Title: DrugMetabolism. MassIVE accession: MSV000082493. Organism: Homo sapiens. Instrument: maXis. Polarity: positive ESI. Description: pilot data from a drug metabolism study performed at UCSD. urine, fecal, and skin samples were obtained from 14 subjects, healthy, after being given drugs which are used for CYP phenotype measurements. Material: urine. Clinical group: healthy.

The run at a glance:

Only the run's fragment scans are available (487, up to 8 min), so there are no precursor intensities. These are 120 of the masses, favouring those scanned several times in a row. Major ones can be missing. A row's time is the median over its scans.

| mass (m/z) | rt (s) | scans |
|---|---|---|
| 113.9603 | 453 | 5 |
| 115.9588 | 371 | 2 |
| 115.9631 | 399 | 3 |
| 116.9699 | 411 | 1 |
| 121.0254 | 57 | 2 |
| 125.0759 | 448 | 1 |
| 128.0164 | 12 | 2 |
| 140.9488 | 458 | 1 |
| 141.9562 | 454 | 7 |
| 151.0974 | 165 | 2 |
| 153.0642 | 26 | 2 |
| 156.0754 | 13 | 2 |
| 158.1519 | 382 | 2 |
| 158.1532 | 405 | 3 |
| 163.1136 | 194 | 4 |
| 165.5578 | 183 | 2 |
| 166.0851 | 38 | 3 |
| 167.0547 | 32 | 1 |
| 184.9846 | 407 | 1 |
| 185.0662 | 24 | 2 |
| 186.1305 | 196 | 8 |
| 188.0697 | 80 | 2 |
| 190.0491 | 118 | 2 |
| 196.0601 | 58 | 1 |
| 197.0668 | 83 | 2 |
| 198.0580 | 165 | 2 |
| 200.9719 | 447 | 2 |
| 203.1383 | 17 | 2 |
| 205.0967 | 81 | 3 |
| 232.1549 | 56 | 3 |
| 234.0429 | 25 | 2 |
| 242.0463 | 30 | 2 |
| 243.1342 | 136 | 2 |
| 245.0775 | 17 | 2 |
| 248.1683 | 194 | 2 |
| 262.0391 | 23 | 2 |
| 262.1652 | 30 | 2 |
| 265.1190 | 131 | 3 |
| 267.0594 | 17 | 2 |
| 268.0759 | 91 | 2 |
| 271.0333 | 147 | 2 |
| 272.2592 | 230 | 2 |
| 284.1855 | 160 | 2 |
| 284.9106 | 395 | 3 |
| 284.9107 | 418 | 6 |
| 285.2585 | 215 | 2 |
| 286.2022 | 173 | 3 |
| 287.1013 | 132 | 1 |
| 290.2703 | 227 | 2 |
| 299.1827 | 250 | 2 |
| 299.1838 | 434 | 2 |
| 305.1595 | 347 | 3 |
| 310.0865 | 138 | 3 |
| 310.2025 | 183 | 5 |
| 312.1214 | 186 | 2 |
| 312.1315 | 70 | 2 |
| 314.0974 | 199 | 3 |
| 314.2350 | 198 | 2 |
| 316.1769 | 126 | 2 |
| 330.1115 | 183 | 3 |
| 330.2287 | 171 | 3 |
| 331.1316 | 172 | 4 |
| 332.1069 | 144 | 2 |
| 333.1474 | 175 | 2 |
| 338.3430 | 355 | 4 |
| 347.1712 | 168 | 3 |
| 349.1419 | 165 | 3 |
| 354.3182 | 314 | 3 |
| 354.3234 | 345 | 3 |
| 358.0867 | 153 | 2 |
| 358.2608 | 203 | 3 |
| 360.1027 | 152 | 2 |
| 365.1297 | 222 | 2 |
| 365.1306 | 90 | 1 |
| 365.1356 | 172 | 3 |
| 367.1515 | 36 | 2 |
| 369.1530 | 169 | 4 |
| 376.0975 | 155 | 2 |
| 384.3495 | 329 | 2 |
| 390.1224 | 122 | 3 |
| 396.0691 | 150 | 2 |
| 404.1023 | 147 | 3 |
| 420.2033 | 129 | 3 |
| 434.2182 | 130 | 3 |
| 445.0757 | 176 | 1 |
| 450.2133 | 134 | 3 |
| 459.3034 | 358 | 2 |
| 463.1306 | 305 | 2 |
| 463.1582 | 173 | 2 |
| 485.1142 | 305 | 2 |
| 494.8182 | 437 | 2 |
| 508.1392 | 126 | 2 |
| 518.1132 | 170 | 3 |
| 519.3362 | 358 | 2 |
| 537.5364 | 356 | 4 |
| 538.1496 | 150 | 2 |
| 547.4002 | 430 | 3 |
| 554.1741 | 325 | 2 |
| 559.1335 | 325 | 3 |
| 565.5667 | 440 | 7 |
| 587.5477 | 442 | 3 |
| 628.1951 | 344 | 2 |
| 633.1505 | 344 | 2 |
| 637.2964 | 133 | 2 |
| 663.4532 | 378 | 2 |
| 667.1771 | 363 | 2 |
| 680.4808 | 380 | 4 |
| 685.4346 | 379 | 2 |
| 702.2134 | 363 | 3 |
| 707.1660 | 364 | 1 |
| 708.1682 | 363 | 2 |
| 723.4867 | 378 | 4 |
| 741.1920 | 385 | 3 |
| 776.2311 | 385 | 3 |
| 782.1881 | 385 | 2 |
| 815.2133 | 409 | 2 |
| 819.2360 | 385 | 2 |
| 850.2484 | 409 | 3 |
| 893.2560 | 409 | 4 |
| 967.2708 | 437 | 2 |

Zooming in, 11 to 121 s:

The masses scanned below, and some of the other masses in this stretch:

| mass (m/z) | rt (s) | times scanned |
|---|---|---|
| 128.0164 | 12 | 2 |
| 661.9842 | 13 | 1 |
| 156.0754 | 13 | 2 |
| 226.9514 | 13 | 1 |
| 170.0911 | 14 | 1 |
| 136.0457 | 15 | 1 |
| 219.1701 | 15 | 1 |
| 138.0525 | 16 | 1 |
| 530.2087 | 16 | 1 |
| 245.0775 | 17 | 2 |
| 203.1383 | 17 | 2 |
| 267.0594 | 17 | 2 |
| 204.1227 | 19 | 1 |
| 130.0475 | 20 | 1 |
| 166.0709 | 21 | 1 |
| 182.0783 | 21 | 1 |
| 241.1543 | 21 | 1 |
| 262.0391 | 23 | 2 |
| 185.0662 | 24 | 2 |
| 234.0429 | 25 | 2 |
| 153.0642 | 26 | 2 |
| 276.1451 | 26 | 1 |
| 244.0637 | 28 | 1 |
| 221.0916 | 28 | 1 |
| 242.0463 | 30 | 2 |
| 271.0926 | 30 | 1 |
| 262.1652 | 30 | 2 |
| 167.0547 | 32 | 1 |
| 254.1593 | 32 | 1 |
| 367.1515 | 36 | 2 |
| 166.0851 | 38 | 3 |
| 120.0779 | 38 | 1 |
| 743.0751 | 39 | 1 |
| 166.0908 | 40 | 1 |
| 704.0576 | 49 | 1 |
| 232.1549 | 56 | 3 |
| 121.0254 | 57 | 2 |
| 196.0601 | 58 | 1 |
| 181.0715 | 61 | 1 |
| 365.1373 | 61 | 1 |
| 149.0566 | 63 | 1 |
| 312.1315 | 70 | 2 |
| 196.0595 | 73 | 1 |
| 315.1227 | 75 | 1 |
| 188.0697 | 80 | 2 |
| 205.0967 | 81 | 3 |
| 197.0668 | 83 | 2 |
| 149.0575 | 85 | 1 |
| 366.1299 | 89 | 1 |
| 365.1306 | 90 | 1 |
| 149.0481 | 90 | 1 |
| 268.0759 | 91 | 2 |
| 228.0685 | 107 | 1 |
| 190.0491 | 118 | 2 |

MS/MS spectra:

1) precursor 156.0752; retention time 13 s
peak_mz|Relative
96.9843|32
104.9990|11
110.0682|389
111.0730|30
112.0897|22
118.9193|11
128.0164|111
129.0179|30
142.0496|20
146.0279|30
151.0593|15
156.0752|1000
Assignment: Tentative composition C6H10N3O2+. A better scan would help confirm this.

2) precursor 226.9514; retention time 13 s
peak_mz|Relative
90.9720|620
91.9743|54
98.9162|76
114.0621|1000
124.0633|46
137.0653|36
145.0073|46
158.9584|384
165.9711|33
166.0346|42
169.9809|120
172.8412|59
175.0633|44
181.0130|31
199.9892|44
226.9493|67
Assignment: Reads as salt cluster ion. A better scan would help confirm this.

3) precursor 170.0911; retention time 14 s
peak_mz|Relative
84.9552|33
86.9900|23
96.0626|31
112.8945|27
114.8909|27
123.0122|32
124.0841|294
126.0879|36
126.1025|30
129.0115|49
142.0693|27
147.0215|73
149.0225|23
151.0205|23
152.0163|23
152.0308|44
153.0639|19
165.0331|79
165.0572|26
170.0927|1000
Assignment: The ion is C7H12N3O2+. A better scan would help confirm this.

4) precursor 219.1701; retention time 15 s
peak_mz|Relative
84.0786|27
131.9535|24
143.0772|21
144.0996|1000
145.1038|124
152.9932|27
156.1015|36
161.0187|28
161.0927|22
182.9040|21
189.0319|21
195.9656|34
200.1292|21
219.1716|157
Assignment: Candidate ion formulas, none certain: C10H23N2O3+ 0.11. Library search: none.

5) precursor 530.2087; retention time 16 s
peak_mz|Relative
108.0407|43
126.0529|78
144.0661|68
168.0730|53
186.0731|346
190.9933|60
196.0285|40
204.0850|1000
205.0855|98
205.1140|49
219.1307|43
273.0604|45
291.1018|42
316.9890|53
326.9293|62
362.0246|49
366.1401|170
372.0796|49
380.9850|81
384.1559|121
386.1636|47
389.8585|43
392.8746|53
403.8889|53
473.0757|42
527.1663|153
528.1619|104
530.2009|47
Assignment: Ion C20H36NO15+, likely [M+H]+ of C20H35NO15; structure open. Likely class: Organooxygen compounds.
Peak assignments: 126.0529 C6H8NO2+ | 144.0661 C6H10NO3+ | 204.0850 C8H14NO5+ | 273.0604 C11H13O8+ | 291.1018 C19H15O3+ | 366.1401 C14H24NO10+ | 372.0796 C11H18NO13+ | 386.1636 C14H28NO11+ | 530.2009 precursor

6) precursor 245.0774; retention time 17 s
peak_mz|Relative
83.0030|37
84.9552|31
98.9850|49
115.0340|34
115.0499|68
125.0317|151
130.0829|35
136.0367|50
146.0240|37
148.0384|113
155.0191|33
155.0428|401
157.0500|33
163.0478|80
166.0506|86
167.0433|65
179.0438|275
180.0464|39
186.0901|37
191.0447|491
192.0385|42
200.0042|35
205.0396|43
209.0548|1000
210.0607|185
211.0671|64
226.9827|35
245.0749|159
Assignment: Level 3: C9H12N2O6 | [M+H]+ | Pseudouridine or isomer | OCC1OC(c2cnc(O)nc2O)C(O)C1O. Compound class: Nucleosides, nucleotides, and analogues > Nucleoside and nucleotide analogues.
Peak assignments: 148.0384 C8H6NO2+ | 155.0428 C6H7N2O3+ (C3H6O3 lost) | 163.0478 C8H7N2O2+ | 166.0506 C8H8NO3+ (CH5NO3 lost) | 167.0433 C7H7N2O3+ (C2H6O3 lost) | 179.0438 C8H7N2O3+ | 191.0447 C9H7N2O3+ (3 H2O lost) | 209.0548 C9H9N2O4+ (2 H2O lost) | 245.0749 precursor

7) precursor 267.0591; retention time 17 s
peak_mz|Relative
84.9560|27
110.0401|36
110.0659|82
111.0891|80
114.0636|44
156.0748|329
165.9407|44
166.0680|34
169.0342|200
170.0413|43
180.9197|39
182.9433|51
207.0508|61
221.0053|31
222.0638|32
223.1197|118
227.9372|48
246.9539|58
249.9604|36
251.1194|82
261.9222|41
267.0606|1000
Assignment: Comes out with scan 6, and together they fit one molecule, C9H12N2O6, as [M+H]+ there and [M+Na]+ here. The ion is then C9H12N2NaO6+.

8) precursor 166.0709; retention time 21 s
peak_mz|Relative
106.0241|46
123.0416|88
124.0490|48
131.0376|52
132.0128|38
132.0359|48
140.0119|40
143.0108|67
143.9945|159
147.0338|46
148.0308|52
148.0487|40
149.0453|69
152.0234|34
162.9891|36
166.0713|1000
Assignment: Tentative composition C5H12NO5+. This ion alone may not settle the call.

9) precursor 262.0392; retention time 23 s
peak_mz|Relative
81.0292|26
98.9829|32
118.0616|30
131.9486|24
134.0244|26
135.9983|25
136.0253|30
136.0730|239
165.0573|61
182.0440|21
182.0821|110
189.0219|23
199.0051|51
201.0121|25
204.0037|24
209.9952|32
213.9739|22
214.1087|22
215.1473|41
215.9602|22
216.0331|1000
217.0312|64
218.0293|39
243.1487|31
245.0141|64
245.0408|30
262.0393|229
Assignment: [M+H]+ of C9H11NO6S, probably tyrosine O-sulfate, NC(Cc1ccc(OS(=O)(=O)O)cc1)C(=O)O. Likely class: Carboxylic acids and derivatives.
Peak assignments: 182.0821 C9H12NO3+ (SO3 lost) | 199.0051 C8H7O4S+ (CH5NO2 lost) | 216.0331 C8H10NO4S+ (CH2O2 lost) | 262.0393 precursor
Ranked candidates for C9H11NO6S [M+H]+: tyrosine O-sulfate, NC(Cc1ccc(OS(=O)(=O)O)cc1)C(=O)O, p=71% | none of these, p=29%

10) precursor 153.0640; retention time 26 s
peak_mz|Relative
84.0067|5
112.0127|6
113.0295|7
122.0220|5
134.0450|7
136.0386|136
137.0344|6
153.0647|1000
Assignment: Tentative composition C7H9N2O2+. A better scan would help confirm this.
Peak assignments: 136.0386 C7H6NO2+ (NH3 lost) | 137.0344 C6H5N2O2+ (CH4 lost) | 153.0647 precursor
Ranked candidates for C7H8N2O2 [M+H]+: N1-Methyl-4-pyridone-3-carboxamide, Cn1ccc(=O)c(C(N)=O)c1, p=20% | none of these, p=80%

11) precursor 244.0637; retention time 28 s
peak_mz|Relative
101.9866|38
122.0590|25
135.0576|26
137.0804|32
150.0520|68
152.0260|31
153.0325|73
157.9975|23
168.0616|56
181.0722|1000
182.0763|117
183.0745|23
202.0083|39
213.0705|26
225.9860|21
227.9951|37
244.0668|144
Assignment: Candidate ion formulas, none certain: C10H14NO4S+ 0.19. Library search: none.

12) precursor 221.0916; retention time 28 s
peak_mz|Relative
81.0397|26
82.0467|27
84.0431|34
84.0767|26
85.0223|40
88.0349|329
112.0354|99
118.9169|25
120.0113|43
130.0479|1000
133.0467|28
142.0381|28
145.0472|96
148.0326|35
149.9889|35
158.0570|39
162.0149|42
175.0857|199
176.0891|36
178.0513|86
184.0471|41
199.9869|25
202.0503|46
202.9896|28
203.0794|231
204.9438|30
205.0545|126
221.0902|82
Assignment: Ion C11H13N2O3+, likely [M+H]+ of C11H12N2O3; structure open.
Peak assignments: 130.0479 C5H8NO3+ (C6H5N lost) | 175.0857 C10H11N2O+ (CH2O2 lost) | 203.0794 C11H11N2O2+ (H2O lost) | 221.0902 precursor

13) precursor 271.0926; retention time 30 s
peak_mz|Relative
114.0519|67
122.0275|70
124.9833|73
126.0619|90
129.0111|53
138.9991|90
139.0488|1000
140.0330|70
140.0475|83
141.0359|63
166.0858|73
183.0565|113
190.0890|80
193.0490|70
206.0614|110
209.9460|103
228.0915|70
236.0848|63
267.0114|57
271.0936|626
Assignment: Ion C11H15N2O6+, likely [M+H]+ of C11H14N2O6; structure open. A better scan would help confirm this.
Peak assignments: 139.0488 C6H7N2O2+ | 140.0330 C6H6NO3+ | 140.0475 C10H6N+ | 166.0858 C9H12NO2+ | 193.0490 C10H9O4+ (CH6N2O2 lost) | 271.0936 precursor
Ranked candidates for C11H14N2O6 [M+H]+: 1 Beta-ribofuranosylpyridin-4-one 3-carboxamide, NC(=O)c1cn(C2OC(CO)C(O)C2O)ccc1=O, p=13% | NC(=O)c1cccn(C2OC(CO)C(O)C2O)c1=O, p=5% | none of these, p=82%

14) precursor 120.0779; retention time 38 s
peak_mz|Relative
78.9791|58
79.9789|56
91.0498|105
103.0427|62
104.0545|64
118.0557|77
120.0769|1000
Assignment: Tentative composition C3H10N3O2+. A better scan would help confirm this.

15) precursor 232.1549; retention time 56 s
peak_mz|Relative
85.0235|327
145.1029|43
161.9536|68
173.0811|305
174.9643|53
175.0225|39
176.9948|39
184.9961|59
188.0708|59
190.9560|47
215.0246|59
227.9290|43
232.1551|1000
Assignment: Tentative composition C11H22NO4+.

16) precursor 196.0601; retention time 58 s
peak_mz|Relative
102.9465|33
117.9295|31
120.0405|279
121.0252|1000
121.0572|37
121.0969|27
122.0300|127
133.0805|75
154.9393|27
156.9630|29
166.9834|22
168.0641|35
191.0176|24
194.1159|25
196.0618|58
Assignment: The ion is C9H10NO4+. A better scan would help confirm this. Much of the strong signal is not assigned to this ion.

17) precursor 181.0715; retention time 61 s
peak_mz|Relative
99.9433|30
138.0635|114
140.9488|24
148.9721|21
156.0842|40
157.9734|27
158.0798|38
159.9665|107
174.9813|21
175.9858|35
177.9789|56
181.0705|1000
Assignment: The ion is C7H9N4O2+. A better scan would help confirm this.

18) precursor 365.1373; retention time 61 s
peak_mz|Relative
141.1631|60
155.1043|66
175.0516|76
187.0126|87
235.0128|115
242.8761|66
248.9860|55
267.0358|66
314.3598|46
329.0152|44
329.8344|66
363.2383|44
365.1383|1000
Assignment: Tentative composition C20H22NaO5+. This ion alone may not settle the call.

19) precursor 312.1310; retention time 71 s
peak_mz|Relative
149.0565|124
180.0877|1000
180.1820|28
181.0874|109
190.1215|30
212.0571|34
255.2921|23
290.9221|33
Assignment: Tentatively N2,N2-Dimethylguanosine, CN(C)c1nc2c(ncn2C2OC(CO)C(O)C2O)c(=O)[nH]1 or a related isomer (C12H17N5O5, [M+H]+).
Peak assignments: 149.0565 C4H9N2O4+ | 180.0877 C7H10N5O+
Ranked candidates for C12H17N5O5 [M+H]+: N2,N2-Dimethylguanosine, CN(C)c1nc2c(ncn2C2OC(CO)C(O)C2O)c(=O)[nH]1, p=48% | none of these, p=52%

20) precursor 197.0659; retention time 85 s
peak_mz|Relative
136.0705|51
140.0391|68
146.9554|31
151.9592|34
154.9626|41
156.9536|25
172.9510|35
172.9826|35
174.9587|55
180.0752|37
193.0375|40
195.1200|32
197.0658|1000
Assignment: The ion is C7H9N4O3+. A better scan would help confirm this.

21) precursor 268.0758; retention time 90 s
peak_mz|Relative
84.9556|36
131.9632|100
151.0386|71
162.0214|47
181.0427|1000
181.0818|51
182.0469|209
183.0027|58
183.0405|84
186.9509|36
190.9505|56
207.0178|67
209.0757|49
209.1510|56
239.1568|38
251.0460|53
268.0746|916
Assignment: Tentatively COc1ccc2nc(SCC(N)C(=O)O)[nH]c2c1 (C11H13N3O3S, [M+H]+).
Peak assignments: 151.0386 C8H7O3+ | 162.0214 C5H8NO3S+ | 181.0427 C8H9N2OS+ (C3H5NO2 lost) | 251.0460 C11H11N2O3S+ (NH3 lost) | 268.0746 precursor
Ranked candidates for C11H13N3O3S [M+H]+: COc1ccc2nc(SCC(N)C(=O)O)[nH]c2c1, p=67% | none of these, p=33%

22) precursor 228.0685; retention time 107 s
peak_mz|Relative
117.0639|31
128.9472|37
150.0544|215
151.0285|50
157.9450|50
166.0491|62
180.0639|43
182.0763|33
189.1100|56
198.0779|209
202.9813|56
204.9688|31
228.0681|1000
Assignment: Precursor loses CH4S to 180.0639. Low-mass fragments fit 117.0639 C4H9N2O2+. Formula: undetermined. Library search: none.

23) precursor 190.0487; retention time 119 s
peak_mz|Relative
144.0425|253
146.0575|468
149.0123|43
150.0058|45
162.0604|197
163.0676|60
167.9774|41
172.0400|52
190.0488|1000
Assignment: Ion C10H8NO3+, likely [M+H]+ of C10H7NO3; structure open.

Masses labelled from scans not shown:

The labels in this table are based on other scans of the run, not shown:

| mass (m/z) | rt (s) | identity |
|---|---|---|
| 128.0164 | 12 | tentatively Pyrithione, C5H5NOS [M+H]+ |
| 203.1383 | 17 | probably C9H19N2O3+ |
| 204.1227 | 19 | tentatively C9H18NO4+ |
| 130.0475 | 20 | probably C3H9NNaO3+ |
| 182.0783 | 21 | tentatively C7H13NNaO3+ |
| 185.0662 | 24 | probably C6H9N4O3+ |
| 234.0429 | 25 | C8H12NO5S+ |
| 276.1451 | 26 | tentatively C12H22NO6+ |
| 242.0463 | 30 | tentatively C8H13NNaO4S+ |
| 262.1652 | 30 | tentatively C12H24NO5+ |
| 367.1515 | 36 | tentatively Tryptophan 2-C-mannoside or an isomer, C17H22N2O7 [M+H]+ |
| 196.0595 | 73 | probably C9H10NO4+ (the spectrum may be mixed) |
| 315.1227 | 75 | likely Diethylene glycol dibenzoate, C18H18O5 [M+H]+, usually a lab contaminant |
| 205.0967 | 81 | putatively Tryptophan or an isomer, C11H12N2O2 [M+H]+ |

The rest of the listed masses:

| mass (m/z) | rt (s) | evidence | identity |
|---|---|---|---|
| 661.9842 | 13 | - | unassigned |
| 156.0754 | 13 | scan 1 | tentatively C6H10N3O2+ |
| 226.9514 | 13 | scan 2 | probably a salt cluster ion |
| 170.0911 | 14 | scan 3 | probably C7H12N3O2+ |
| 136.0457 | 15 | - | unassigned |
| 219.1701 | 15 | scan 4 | unassigned |
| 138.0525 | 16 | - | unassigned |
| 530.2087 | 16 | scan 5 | probably C20H35NO15 [M+H]+ |
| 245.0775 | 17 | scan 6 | tentatively Pseudouridine or an isomer, C9H12N2O6 [M+H]+ |
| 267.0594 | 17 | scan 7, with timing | probably [M+Na]+ of the molecule that gives 245.0775 (tentatively Pseudouridine or an isomer) |
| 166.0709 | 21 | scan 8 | tentatively C5H12NO5+ |
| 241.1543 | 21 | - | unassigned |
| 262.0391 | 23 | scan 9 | likely tyrosine O-sulfate, C9H11NO6S [M+H]+ |
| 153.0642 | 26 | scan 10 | tentatively C7H9N2O2+ |
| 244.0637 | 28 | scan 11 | unassigned |
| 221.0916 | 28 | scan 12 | probably C11H12N2O3 [M+H]+ |
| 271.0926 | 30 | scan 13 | probably C11H14N2O6 [M+H]+ |
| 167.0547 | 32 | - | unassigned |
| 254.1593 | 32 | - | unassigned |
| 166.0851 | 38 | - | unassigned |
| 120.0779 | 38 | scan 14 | tentatively C3H10N3O2+ |
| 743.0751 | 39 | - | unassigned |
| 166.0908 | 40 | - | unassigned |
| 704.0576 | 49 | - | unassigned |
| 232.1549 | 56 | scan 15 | tentatively C11H22NO4+ |
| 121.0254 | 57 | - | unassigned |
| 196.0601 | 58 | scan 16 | probably C9H10NO4+ (the spectrum may be mixed) |
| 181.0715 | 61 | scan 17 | probably C7H9N4O2+ |
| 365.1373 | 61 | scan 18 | tentatively C20H22NaO5+ |
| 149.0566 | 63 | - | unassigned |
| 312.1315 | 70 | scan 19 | tentatively N2,N2-Dimethylguanosine or an isomer, C12H17N5O5 [M+H]+ |
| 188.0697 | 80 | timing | probably [M+H-NH3]+ of the molecule that gives 205.0967 (putatively Tryptophan or an isomer) |
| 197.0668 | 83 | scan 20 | probably C7H9N4O3+ |
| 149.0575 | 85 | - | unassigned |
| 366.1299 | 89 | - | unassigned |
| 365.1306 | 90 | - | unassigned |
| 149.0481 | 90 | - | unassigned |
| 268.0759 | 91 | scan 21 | tentatively COc1ccc2nc(SCC(N)C(=O)O)[nH]c2c1, C11H13N3O3S [M+H]+ |
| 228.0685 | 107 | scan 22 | unassigned |
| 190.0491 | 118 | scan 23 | probably C10H7NO3 [M+H]+ |

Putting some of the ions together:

- At 17 s, 2 masses probably come from one molecule, tentatively Pseudouridine or an isomer (C9H12N2O6): 245.0775 [M+H]+ and 267.0594 [M+Na]+.
- At 81 s, 2 masses probably come from one molecule, putatively Tryptophan or an isomer (C11H12N2O2): 205.0967 [M+H]+ and 188.0697 [M+H-NH3]+.